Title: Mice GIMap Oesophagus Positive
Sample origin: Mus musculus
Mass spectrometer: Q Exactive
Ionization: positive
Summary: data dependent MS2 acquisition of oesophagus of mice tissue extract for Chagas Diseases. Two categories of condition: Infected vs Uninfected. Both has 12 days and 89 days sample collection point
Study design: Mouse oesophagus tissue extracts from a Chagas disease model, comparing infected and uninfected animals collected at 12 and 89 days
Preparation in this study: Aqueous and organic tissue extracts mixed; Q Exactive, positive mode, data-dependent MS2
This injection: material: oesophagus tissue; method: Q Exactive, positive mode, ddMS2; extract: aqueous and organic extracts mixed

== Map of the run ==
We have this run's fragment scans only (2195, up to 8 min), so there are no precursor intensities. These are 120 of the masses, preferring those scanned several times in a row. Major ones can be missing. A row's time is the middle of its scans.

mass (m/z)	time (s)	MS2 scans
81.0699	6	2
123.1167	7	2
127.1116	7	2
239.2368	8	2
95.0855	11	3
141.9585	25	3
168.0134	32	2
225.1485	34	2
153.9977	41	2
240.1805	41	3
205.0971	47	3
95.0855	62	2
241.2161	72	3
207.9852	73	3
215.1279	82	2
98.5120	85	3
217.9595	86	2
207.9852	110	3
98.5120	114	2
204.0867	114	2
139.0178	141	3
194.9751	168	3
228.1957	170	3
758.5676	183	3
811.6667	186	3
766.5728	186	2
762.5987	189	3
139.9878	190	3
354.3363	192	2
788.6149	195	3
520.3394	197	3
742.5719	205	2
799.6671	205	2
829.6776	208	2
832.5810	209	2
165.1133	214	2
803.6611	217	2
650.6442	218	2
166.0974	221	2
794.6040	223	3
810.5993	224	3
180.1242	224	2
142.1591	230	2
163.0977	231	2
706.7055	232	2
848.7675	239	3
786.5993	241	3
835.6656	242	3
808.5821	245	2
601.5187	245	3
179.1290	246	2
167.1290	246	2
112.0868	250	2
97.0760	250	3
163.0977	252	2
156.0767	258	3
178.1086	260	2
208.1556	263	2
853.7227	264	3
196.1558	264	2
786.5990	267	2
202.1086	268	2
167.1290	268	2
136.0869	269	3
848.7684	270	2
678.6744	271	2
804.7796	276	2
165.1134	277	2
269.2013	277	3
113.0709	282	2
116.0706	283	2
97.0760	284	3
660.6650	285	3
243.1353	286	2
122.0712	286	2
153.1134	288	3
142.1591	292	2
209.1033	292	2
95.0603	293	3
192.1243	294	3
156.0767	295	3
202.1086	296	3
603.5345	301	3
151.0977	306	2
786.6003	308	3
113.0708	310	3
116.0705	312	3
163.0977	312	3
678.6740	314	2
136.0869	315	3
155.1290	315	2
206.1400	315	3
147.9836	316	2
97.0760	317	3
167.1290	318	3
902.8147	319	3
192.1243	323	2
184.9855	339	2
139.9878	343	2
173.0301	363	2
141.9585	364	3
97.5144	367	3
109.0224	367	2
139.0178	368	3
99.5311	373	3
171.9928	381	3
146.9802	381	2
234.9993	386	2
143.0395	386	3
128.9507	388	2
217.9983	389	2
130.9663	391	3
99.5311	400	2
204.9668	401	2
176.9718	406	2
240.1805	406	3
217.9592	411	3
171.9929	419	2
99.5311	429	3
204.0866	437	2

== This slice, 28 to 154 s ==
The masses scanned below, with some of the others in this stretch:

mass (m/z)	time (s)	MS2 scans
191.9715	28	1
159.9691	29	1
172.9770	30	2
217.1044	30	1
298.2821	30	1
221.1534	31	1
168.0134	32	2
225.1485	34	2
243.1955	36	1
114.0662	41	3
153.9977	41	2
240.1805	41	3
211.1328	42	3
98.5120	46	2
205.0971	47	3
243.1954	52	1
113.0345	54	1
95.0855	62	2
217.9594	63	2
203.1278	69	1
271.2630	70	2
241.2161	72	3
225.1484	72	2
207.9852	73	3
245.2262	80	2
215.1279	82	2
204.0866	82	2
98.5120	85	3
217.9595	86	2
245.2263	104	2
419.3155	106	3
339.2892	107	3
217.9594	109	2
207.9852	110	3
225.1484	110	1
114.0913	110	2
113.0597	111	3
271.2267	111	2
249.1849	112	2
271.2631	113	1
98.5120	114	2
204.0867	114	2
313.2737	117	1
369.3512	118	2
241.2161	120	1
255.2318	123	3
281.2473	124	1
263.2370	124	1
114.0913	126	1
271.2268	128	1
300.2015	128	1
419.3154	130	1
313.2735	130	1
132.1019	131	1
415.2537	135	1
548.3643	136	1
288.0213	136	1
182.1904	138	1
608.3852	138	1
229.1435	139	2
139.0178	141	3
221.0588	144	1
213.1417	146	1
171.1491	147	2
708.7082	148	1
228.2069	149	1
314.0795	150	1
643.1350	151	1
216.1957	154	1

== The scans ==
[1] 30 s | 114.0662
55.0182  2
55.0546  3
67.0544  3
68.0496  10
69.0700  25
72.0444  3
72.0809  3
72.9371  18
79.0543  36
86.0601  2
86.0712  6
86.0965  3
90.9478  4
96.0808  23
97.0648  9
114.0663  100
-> Ion formula C4H8N3O+; adduct and structure open.

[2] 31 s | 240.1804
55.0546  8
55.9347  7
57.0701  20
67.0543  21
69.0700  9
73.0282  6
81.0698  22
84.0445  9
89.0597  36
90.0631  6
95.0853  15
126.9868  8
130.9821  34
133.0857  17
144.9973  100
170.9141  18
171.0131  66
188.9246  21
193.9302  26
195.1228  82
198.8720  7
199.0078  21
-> Best ion formula, uncertain: C10H26NO5+. The call may need more than this one scan. Much of the strong signal is not assigned to this ion.

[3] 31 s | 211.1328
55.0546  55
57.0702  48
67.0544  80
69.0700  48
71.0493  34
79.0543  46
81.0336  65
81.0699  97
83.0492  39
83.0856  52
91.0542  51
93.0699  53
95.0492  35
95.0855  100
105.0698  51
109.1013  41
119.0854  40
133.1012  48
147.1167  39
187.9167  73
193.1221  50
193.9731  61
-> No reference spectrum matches. No formula scored well. Neutral losses: H2O to 193.1221, CH2O2 + H2O to 147.1167. By mass alone: 147.1167 C11H15+, 133.1012 C10H13+, 119.0854 C9H11+, 109.1013 C8H13+, 105.0698 C8H9+, 95.0855 C7H11+, 95.0492 C6H7O+, 93.0699 C7H9+, 91.0542 C7H7+, 83.0856 C6H11+, 83.0492 C5H7O+, 81.0699 C6H9+, 81.0336 C5H5O+, 79.0543 C6H7+, 71.0493 C4H7O+, 69.0700 C5H9+, 67.0544 C5H7+, 57.0702 C4H9+, 55.0546 C4H7+. Commonly read as 91.0542 (benzyl or tropylium), though other structures fit.

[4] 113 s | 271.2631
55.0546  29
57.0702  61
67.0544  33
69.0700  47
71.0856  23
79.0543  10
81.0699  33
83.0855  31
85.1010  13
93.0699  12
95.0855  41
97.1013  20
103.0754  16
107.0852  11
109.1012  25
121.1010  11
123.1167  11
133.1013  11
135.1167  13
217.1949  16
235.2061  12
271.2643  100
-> Ion C17H35O2+, likely [M+H]+ of C17H34O2; structure open. Estimated probability 0.97.
Peak formulas, by exact mass:
55.0546: C4H7+
57.0702: C4H9+
67.0544: C5H7+
69.0700: C5H9+
71.0856: C5H11+
79.0543: C6H7+
81.0699: C6H9+
83.0855: C6H11+ (C11H24O2 lost)
85.1010: C6H13+ (C11H22O2 lost)
93.0699: C7H9+
95.0855: C7H11+
97.1013: C7H13+ (C10H22O2 lost)
103.0754: C5H11O2+ (C12H24 lost)
107.0852: C8H11+
109.1012: C8H13+
121.1010: C9H13+
123.1167: C9H15+
135.1167: C10H15+
271.2643: precursor

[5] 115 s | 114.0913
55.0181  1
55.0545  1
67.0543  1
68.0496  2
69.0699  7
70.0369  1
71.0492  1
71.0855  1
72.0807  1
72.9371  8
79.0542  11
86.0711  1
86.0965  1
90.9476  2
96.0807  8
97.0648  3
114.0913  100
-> Ion C6H12NO+, likely [M+H]+ of C6H11NO; structure open. Estimated probability 0.77.
Peak formulas, by exact mass:
55.0181: C3H3O+ (C3H9N lost)
55.0545: C4H7+ (C2H5NO lost)
67.0543: C5H7+ (CH5NO lost)
68.0496: C4H6N+ (C2H6O lost)
69.0699: C5H9+ (CH3NO lost)
71.0492: C4H7O+ (C2H5N lost)
71.0855: C5H11+ (HNCO lost)
72.0807: C4H10N+ (C2H2O lost)
79.0542: C6H7+ (H2O + NH3 lost)
86.0965: C5H12N+ (CO lost)
96.0807: C6H10N+ (H2O lost)
97.0648: C6H9O+ (NH3 lost)
114.0913: precursor
Structure candidates, most likely first:
Caprolactam, OC1=NCCCCC1 as [M+H]+, p=36%
Aminocaproic acid, NCCCCCC(=O)O as [M+H-H2O]+, p=4%
other, p=60%

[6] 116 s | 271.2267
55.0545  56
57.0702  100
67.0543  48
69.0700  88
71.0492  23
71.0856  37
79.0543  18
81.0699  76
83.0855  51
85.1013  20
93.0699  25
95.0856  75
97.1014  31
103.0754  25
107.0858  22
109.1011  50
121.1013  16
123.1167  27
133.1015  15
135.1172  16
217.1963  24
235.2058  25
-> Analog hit: MG 18:1 | [M+H-H2O]+ | delta -68.0626 | -C5H8. That gives C16H31O3+. The scaffold is a hypothesis.
Peak formulas, by exact mass:
55.0545: C4H7+
57.0702: C4H9+
67.0543: C5H7+
69.0700: C5H9+
71.0492: C4H7O+
71.0856: C5H11+
79.0543: C6H7+
81.0699: C6H9+ (C10H22O3 lost)
83.0855: C6H11+ (C10H20O3 lost)
85.1013: C6H13+ (C10H18O3 lost)
93.0699: C7H9+
95.0856: C7H11+ (C9H20O3 lost)
97.1014: C7H13+ (C9H18O3 lost)
107.0858: C8H11+
109.1011: C8H13+ (C8H18O3 lost)
121.1013: C9H13+
123.1167: C9H15+ (C7H16O3 lost)
133.1015: C10H13+
135.1172: C10H15+

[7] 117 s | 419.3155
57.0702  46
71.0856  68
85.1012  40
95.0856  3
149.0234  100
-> Precursor ion composition C26H43O4+; no structure assigned.
Peak formulas, by exact mass:
57.0702: C4H9+
71.0856: C5H11+
85.1012: C6H13+
149.0234: C8H5O3+

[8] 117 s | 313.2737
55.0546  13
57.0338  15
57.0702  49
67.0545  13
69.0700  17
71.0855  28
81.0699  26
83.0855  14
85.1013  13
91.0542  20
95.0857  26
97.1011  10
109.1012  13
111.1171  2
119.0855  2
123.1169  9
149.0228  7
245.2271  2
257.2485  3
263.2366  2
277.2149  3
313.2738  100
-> Ion formula C19H37O3+; adduct and structure open. Estimated probability 1.00.
Peak formulas, by exact mass:
55.0546: C4H7+
57.0338: C3H5O+
57.0702: C4H9+
67.0545: C5H7+
69.0700: C5H9+
71.0855: C5H11+
81.0699: C6H9+
83.0855: C6H11+
85.1013: C6H13+
91.0542: C7H7+
95.0857: C7H11+
97.1011: C7H13+
109.1012: C8H13+
111.1171: C8H15+
119.0855: C9H11+
123.1169: C9H15+ (C10H22O3 lost)
245.2271: C18H29+
263.2366: C18H31O+
313.2738: precursor

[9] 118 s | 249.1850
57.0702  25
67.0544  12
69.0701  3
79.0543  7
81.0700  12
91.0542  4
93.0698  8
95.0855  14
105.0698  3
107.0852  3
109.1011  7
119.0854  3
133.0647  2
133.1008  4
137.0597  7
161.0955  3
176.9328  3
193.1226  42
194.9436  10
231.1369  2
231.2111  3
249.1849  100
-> Ion C16H25O2+, likely [M+H]+ of C16H24O2; structure open. Estimated probability 0.84.
Peak formulas, by exact mass:
57.0702: C4H9+ (C12H16O2 lost)
67.0544: C5H7+ (C11H18O2 lost)
69.0701: C5H9+ (C11H16O2 lost)
79.0543: C6H7+ (C10H18O2 lost)
81.0700: C6H9+ (C10H16O2 lost)
91.0542: C7H7+ (C9H18O2 lost)
93.0698: C7H9+ (C9H16O2 lost)
95.0855: C7H11+ (C9H14O2 lost)
105.0698: C8H9+ (C8H16O2 lost)
107.0852: C8H11+ (C8H14O2 lost)
109.1011: C8H13+ (C8H12O2 lost)
119.0854: C9H11+ (C7H14O2 lost)
133.0647: C9H9O+ (C7H16O lost)
133.1008: C10H13+ (C6H12O2 lost)
137.0597: C8H9O2+ (C8H16 lost)
161.0955: C11H13O+ (C5H12O lost)
193.1226: C12H17O2+ (C4H8 lost)
249.1849: precursor
Structure candidates for C16H24O2 [M+H]+, most likely first:
3',5'-Bis(tert-butyl)-4'-hydroxyacetophenone, CC(=O)c1cc(C(C)(C)C)c(O)c(C(C)(C)C)c1, p=13%
1-(3,5-ditert-butyl-2-hydroxyphenyl)ethanone, CC(=O)c1cc(C(C)(C)C)cc(C(C)(C)C)c1O, p=5%
other, p=82%

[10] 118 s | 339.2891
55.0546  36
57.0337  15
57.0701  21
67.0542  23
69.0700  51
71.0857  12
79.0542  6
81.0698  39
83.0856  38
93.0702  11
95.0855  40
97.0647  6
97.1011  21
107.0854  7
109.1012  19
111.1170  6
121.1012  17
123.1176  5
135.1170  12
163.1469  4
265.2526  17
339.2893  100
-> Ion C21H39O3+, likely [M+H-H2O]+ of C21H40O4; structure open. Estimated probability 0.98.
Peak formulas, by exact mass:
55.0546: C4H7+
57.0337: C3H5O+
57.0701: C4H9+
67.0542: C5H7+
69.0700: C5H9+
71.0857: C5H11+
79.0542: C6H7+
81.0698: C6H9+
83.0856: C6H11+
93.0702: C7H9+
95.0855: C7H11+
97.0647: C6H9O+
97.1011: C7H13+
107.0854: C8H11+
109.1012: C8H13+
111.1170: C8H15+
121.1012: C9H13+
123.1176: C9H15+
135.1170: C10H15+
265.2526: C18H33O+ (C3H6O2 lost)
339.2893: precursor

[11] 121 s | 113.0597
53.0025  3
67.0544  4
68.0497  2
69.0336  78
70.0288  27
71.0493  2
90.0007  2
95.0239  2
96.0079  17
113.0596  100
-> Ion formula C6H9O2+; adduct and structure open. Estimated probability 0.99.
Peak formulas, by exact mass:
53.0025: C3HO+ (C3H8O lost)
67.0544: C5H7+ (CH2O2 lost)
69.0336: C4H5O+ (C2H4O lost)
113.0596: precursor
Structure candidates for C6H10O3 [M+H-H2O]+, most likely first:
(Hydroxyethyl)methacrylate, C=C(C)C(=O)OCCO, p=31%
other, p=69%

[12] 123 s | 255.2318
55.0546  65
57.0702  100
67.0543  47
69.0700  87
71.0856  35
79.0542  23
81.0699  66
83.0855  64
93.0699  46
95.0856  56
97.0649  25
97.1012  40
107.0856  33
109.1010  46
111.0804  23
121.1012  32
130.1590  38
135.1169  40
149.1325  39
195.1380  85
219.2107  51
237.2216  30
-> Ion formula C16H31O2+; adduct and structure open. Estimated probability 1.00. Class: Fatty Acyls.
Peak formulas, by exact mass:
55.0546: C4H7+
57.0702: C4H9+ (C12H22O2 lost)
67.0543: C5H7+ (C11H24O2 lost)
69.0700: C5H9+ (C11H22O2 lost)
71.0856: C5H11+ (C11H20O2 lost)
79.0542: C6H7+
81.0699: C6H9+ (C10H22O2 lost)
83.0855: C6H11+ (C10H20O2 lost)
93.0699: C7H9+
95.0856: C7H11+ (C9H20O2 lost)
97.0649: C6H9O+ (C10H22O lost)
97.1012: C7H13+ (C9H18O2 lost)
107.0856: C8H11+
109.1010: C8H13+ (C8H18O2 lost)
111.0804: C7H11O+ (C9H20O lost)
121.1012: C9H13+
135.1169: C10H15+
219.2107: C16H27+ (2 H2O lost)
237.2216: C16H29O+ (H2O lost)

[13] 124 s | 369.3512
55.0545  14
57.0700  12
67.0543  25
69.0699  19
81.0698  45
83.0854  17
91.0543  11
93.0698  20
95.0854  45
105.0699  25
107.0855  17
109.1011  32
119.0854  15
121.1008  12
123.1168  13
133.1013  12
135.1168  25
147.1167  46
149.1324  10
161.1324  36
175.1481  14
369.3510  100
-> Ion formula C27H45+; adduct and structure open. Estimated probability 1.00.
Peak formulas, by exact mass:
55.0545: C4H7+
57.0700: C4H9+
67.0543: C5H7+
69.0699: C5H9+
81.0698: C6H9+
83.0854: C6H11+
91.0543: C7H7+
93.0698: C7H9+
95.0854: C7H11+
105.0699: C8H9+
107.0855: C8H11+
109.1011: C8H13+
119.0854: C9H11+
121.1008: C9H13+
123.1168: C9H15+
133.1013: C10H13+
135.1168: C10H15+
147.1167: C11H15+
149.1324: C11H17+
161.1324: C12H17+
175.1481: C13H19+ (C14H26 lost)
369.3510: precursor

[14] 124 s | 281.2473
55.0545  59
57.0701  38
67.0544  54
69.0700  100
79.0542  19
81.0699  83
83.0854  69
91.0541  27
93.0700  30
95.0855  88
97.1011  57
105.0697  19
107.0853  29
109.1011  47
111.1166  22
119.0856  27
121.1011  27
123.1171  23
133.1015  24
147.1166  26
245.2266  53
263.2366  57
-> Ion formula C18H33O2+; adduct and structure open. Estimated probability 1.00. Class: Fatty Acyls.
Peak formulas, by exact mass:
55.0545: C4H7+
57.0701: C4H9+
67.0544: C5H7+
69.0700: C5H9+
79.0542: C6H7+
81.0699: C6H9+
83.0854: C6H11+ (C12H22O2 lost)
91.0541: C7H7+
93.0700: C7H9+ (C11H24O2 lost)
95.0855: C7H11+ (C11H22O2 lost)
97.1011: C7H13+ (C11H20O2 lost)
105.0697: C8H9+
107.0853: C8H11+ (C10H22O2 lost)
109.1011: C8H13+ (C10H20O2 lost)
111.1166: C8H15+ (C10H18O2 lost)
119.0856: C9H11+
121.1011: C9H13+ (C9H20O2 lost)
123.1171: C9H15+ (C9H18O2 lost)
133.1015: C10H13+
147.1166: C11H15+
245.2266: C18H29+ (2 H2O lost)
263.2366: C18H31O+ (H2O lost)

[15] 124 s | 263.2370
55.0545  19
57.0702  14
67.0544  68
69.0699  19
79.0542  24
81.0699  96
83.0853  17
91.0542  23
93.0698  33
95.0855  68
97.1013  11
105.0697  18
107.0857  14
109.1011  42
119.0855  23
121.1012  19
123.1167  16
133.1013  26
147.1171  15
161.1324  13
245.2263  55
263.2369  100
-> Ion formula C18H31O+; adduct and structure open. Estimated probability 1.00.
Peak formulas, by exact mass:
55.0545: C4H7+
57.0702: C4H9+
67.0544: C5H7+ (C13H24O lost)
69.0699: C5H9+ (C13H22O lost)
79.0542: C6H7+ (C12H24O lost)
81.0699: C6H9+ (C12H22O lost)
83.0853: C6H11+ (C12H20O lost)
91.0542: C7H7+ (C11H24O lost)
93.0698: C7H9+ (C11H22O lost)
95.0855: C7H11+ (C11H20O lost)
97.1013: C7H13+ (C11H18O lost)
105.0697: C8H9+ (C10H22O lost)
107.0857: C8H11+ (C10H20O lost)
109.1011: C8H13+ (C10H18O lost)
119.0855: C9H11+ (C9H20O lost)
121.1012: C9H13+ (C9H18O lost)
123.1167: C9H15+ (C9H16O lost)
133.1013: C10H13+ (C8H18O lost)
147.1171: C11H15+ (C7H16O lost)
161.1324: C12H17+ (C6H14O lost)
245.2263: C18H29+ (H2O lost)
263.2369: precursor

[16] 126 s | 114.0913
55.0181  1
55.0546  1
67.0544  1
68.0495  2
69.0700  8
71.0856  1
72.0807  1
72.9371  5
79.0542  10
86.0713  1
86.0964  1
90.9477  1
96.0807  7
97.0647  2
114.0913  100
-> Ion C6H12NO+, likely [M+H]+ of C6H11NO; structure open. Estimated probability 0.76.
Peak formulas, by exact mass:
55.0181: C3H3O+ (C3H9N lost)
55.0546: C4H7+ (C2H5NO lost)
67.0544: C5H7+ (CH5NO lost)
68.0495: C4H6N+ (C2H6O lost)
69.0700: C5H9+ (CH3NO lost)
71.0856: C5H11+ (HNCO lost)
72.0807: C4H10N+ (C2H2O lost)
79.0542: C6H7+ (H2O + NH3 lost)
86.0964: C5H12N+ (CO lost)
96.0807: C6H10N+ (H2O lost)
97.0647: C6H9O+ (NH3 lost)
114.0913: precursor
Structure candidates, most likely first:
Caprolactam, OC1=NCCCCC1 as [M+H]+, p=36%
Aminocaproic acid, NCCCCCC(=O)O as [M+H-H2O]+, p=4%
other, p=60%

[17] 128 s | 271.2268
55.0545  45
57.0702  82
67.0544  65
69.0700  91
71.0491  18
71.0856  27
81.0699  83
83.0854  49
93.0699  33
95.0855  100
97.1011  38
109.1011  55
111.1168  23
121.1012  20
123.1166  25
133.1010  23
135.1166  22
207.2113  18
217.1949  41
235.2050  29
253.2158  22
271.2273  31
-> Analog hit: MG 18:1 | [M+H-H2O]+ | delta -68.0626 | -C5H8. That gives C16H31O3+. Treat the relationship as a lead only.
Peak formulas, by exact mass:
55.0545: C4H7+
57.0702: C4H9+
67.0544: C5H7+
69.0700: C5H9+
71.0491: C4H7O+
71.0856: C5H11+
81.0699: C6H9+ (C10H22O3 lost)
83.0854: C6H11+ (C10H20O3 lost)
93.0699: C7H9+
95.0855: C7H11+ (C9H20O3 lost)
97.1011: C7H13+ (C9H18O3 lost)
109.1011: C8H13+ (C8H18O3 lost)
111.1168: C8H15+ (C8H16O3 lost)
121.1012: C9H13+
123.1166: C9H15+ (C7H16O3 lost)
133.1010: C10H13+
135.1166: C10H15+
253.2158: C16H29O2+ (H2O lost)
271.2273: precursor

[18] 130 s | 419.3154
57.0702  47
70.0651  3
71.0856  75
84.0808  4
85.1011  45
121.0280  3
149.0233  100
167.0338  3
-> Level 4: C26H43O4+.
Peak formulas, by exact mass:
57.0702: C4H9+
71.0856: C5H11+
85.1011: C6H13+
149.0233: C8H5O3+

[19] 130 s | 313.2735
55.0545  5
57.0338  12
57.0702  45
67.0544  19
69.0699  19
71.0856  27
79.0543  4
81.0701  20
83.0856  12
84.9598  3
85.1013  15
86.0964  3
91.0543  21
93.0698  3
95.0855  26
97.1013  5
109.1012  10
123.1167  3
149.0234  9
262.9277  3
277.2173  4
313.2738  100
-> Ion formula C19H37O3+; adduct and structure open. Estimated probability 1.00.
Peak formulas, by exact mass:
55.0545: C4H7+
57.0338: C3H5O+
57.0702: C4H9+
67.0544: C5H7+
69.0699: C5H9+
71.0856: C5H11+
79.0543: C6H7+
81.0701: C6H9+
83.0856: C6H11+
85.1013: C6H13+
91.0543: C7H7+
93.0698: C7H9+
95.0855: C7H11+
97.1013: C7H13+
109.1012: C8H13+
123.1167: C9H15+ (C10H22O3 lost)
313.2738: precursor

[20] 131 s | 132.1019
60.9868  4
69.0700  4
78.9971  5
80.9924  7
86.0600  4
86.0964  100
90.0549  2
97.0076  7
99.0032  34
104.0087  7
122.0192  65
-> Ion C6H14NO2+, likely [M+H]+ of C6H13NO2; structure open. Estimated probability 0.99.
Peak formulas, by exact mass:
69.0700: C5H9+ (CH5NO2 lost)
86.0600: C4H8NO+ (C2H6O lost)
86.0964: C5H12N+ (CH2O2 lost)
Structure candidates for C6H13NO2 [M+H]+, most likely first:
Leucine, CC(C)CC(N)C(=O)O, p=21%
Isoleucine, CCC(C)C(N)C(=O)O, p=13%
Norleucine, CCCCC(N)C(=O)O, p=3%
other, p=63%

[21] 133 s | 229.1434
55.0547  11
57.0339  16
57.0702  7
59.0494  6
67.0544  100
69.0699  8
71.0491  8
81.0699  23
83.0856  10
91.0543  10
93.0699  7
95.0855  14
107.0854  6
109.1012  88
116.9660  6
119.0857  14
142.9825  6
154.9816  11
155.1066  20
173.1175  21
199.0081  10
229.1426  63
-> Ion C12H21O4+, likely [M+H]+ of C12H20O4; structure open. Estimated probability 0.93.
Peak formulas, by exact mass:
55.0547: C4H7+ (C8H14O4 lost)
57.0339: C3H5O+ (C9H16O3 lost)
57.0702: C4H9+ (C8H12O4 lost)
59.0494: C3H7O+ (C9H14O3 lost)
67.0544: C5H7+ (C7H14O4 lost)
69.0699: C5H9+ (C7H12O4 lost)
71.0491: C4H7O+ (C8H14O3 lost)
81.0699: C6H9+ (C6H12O4 lost)
83.0856: C6H11+ (C6H10O4 lost)
91.0543: C7H7+
93.0699: C7H9+ (C5H12O4 lost)
95.0855: C7H11+ (C5H10O4 lost)
107.0854: C8H11+ (C4H10O4 lost)
109.1012: C8H13+ (C4H8O4 lost)
119.0857: C9H11+
155.1066: C9H15O2+ (C3H6O2 lost)
173.1175: C9H17O3+ (C3H4O lost)
229.1426: precursor

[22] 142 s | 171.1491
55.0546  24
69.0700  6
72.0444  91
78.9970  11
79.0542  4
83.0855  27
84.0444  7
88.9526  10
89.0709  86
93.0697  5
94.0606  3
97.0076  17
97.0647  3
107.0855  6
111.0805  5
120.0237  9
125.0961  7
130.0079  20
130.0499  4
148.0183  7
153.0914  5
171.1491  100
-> Ion C9H19N2O+, likely [M+H]+ of C9H18N2O; structure open. Estimated probability 0.91.
Peak formulas, by exact mass:
55.0546: C4H7+ (C5H12N2O lost)
69.0700: C5H9+ (C4H10N2O lost)
72.0444: C3H6NO+ (C6H13N lost)
79.0542: C6H7+
83.0855: C6H11+ (C3H8N2O lost)
84.0444: C4H6NO+ (C5H13N lost)
89.0709: C3H9N2O+ (C6H10 lost)
93.0697: C7H9+
107.0855: C8H11+
111.0805: C7H11O+ (C2H8N2 lost)
125.0961: C8H13O+ (CH6N2 lost)
171.1491: precursor
Structure candidates for C9H18N2O [M+H]+, most likely first:
3-Cyclohexyl-1,1-dimethylurea, CN(C)C(=O)NC1CCCCC1, p=32%
other, p=68%

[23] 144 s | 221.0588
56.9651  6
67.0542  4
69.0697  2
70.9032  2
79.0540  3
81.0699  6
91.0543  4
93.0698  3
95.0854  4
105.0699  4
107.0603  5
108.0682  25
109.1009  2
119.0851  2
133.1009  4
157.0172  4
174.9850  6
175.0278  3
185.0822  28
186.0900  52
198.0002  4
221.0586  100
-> Ion C10H10ClN4+, likely [M+H]+ of C10H9ClN4; structure open. Estimated probability 0.71.
Peak formulas, by exact mass:
67.0542: C5H7+ (C5H3ClN4 lost)
79.0540: C6H7+ (C4H3ClN4 lost)
81.0699: C6H9+ (C4HClN4 lost)
91.0543: C7H7+ (C3H3ClN4 lost)
93.0698: C7H9+ (C3HClN4 lost)
105.0699: C8H9+ (C2HClN4 lost)
107.0603: C6H7N2+ (C4H3ClN2 lost)
108.0682: C6H8N2+•
185.0822: C10H9N4+ (HCl lost)
186.0900: C10H10N4+•
221.0586: precursor

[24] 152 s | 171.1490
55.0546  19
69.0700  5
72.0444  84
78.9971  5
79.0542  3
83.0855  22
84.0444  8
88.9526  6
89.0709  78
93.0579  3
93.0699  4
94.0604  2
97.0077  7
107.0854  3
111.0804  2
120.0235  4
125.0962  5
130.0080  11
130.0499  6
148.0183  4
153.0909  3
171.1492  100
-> Ion C9H19N2O+, likely [M+H]+ of C9H18N2O; structure open. Estimated probability 0.92.
Peak formulas, by exact mass:
55.0546: C4H7+ (C5H12N2O lost)
69.0700: C5H9+ (C4H10N2O lost)
72.0444: C3H6NO+ (C6H13N lost)
83.0855: C6H11+ (C3H8N2O lost)
84.0444: C4H6NO+ (C5H13N lost)
89.0709: C3H9N2O+ (C6H10 lost)
93.0699: C7H9+
107.0854: C8H11+
125.0962: C8H13O+ (CH6N2 lost)
171.1492: precursor
Structure candidates for C9H18N2O [M+H]+, most likely first:
3-Cyclohexyl-1,1-dimethylurea, CN(C)C(=O)NC1CCCCC1, p=32%
other, p=68%

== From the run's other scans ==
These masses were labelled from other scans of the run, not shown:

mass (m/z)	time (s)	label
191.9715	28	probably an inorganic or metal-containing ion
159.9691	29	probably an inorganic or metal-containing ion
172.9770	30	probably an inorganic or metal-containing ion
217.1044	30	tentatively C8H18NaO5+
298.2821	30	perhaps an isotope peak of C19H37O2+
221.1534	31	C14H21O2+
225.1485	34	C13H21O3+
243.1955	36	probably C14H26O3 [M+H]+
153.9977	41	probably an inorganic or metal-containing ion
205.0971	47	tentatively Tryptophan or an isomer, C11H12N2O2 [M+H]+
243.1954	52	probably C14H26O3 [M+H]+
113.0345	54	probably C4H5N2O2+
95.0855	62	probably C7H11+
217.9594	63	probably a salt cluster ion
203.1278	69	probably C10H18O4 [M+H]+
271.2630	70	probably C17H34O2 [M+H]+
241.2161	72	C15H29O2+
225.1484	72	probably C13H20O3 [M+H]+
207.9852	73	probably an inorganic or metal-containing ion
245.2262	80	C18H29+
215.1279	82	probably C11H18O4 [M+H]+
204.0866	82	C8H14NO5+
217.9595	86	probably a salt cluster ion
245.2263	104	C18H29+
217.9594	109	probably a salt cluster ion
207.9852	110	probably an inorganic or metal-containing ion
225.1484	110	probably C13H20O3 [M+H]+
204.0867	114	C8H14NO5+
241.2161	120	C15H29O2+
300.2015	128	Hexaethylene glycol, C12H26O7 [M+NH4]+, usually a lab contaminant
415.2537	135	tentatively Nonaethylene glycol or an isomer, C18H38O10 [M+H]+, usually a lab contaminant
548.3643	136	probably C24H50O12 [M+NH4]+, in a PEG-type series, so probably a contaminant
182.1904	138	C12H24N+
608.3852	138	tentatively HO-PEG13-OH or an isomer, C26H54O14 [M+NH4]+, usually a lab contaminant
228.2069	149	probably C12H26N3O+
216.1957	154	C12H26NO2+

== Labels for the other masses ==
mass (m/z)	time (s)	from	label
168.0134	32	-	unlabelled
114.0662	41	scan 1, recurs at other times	probably C4H8N3O+ (perhaps background, or a peak's tail)
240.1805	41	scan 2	tentatively C10H26NO5+ (the spectrum may be mixed)
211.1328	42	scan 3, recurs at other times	unlabelled (perhaps background, or a peak's tail)
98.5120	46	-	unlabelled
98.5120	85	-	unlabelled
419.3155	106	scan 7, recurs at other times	C26H43O4+ (perhaps background, or a peak's tail)
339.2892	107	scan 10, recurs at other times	probably C21H40O4 [M+H-H2O]+ (perhaps background, or a peak's tail)
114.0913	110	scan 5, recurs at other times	probably C6H11NO [M+H]+ (perhaps background, or a peak's tail)
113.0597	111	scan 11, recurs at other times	C6H9O2+ (perhaps background, or a peak's tail)
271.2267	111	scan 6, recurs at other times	C16H31O3+ (perhaps background, or a peak's tail)
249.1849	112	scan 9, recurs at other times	probably C16H24O2 [M+H]+ (perhaps background, or a peak's tail)
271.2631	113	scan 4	probably C17H34O2 [M+H]+
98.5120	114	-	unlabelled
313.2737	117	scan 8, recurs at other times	C19H37O3+ (perhaps background, or a peak's tail)
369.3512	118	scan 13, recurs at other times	C27H45+ (perhaps background, or a peak's tail)
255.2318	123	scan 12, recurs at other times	C16H31O2+ (perhaps background, or a peak's tail)
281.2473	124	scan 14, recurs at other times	C18H33O2+ (perhaps background, or a peak's tail)
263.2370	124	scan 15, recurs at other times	C18H31O+ (perhaps background, or a peak's tail)
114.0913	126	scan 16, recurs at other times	probably C6H11NO [M+H]+ (perhaps background, or a peak's tail)
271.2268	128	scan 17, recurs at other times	C16H31O3+ (perhaps background, or a peak's tail)
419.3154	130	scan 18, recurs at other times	C26H43O4+ (perhaps background, or a peak's tail)
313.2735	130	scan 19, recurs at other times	C19H37O3+ (perhaps background, or a peak's tail)
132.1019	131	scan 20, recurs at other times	probably C6H13NO2 [M+H]+ (perhaps background, or a peak's tail)
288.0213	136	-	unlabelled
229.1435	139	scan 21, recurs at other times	probably C12H20O4 [M+H]+ (perhaps background, or a peak's tail)
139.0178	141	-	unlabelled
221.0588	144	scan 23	probably C10H9ClN4 [M+H]+
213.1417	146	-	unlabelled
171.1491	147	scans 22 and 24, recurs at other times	probably C9H18N2O [M+H]+ (perhaps background, or a peak's tail)
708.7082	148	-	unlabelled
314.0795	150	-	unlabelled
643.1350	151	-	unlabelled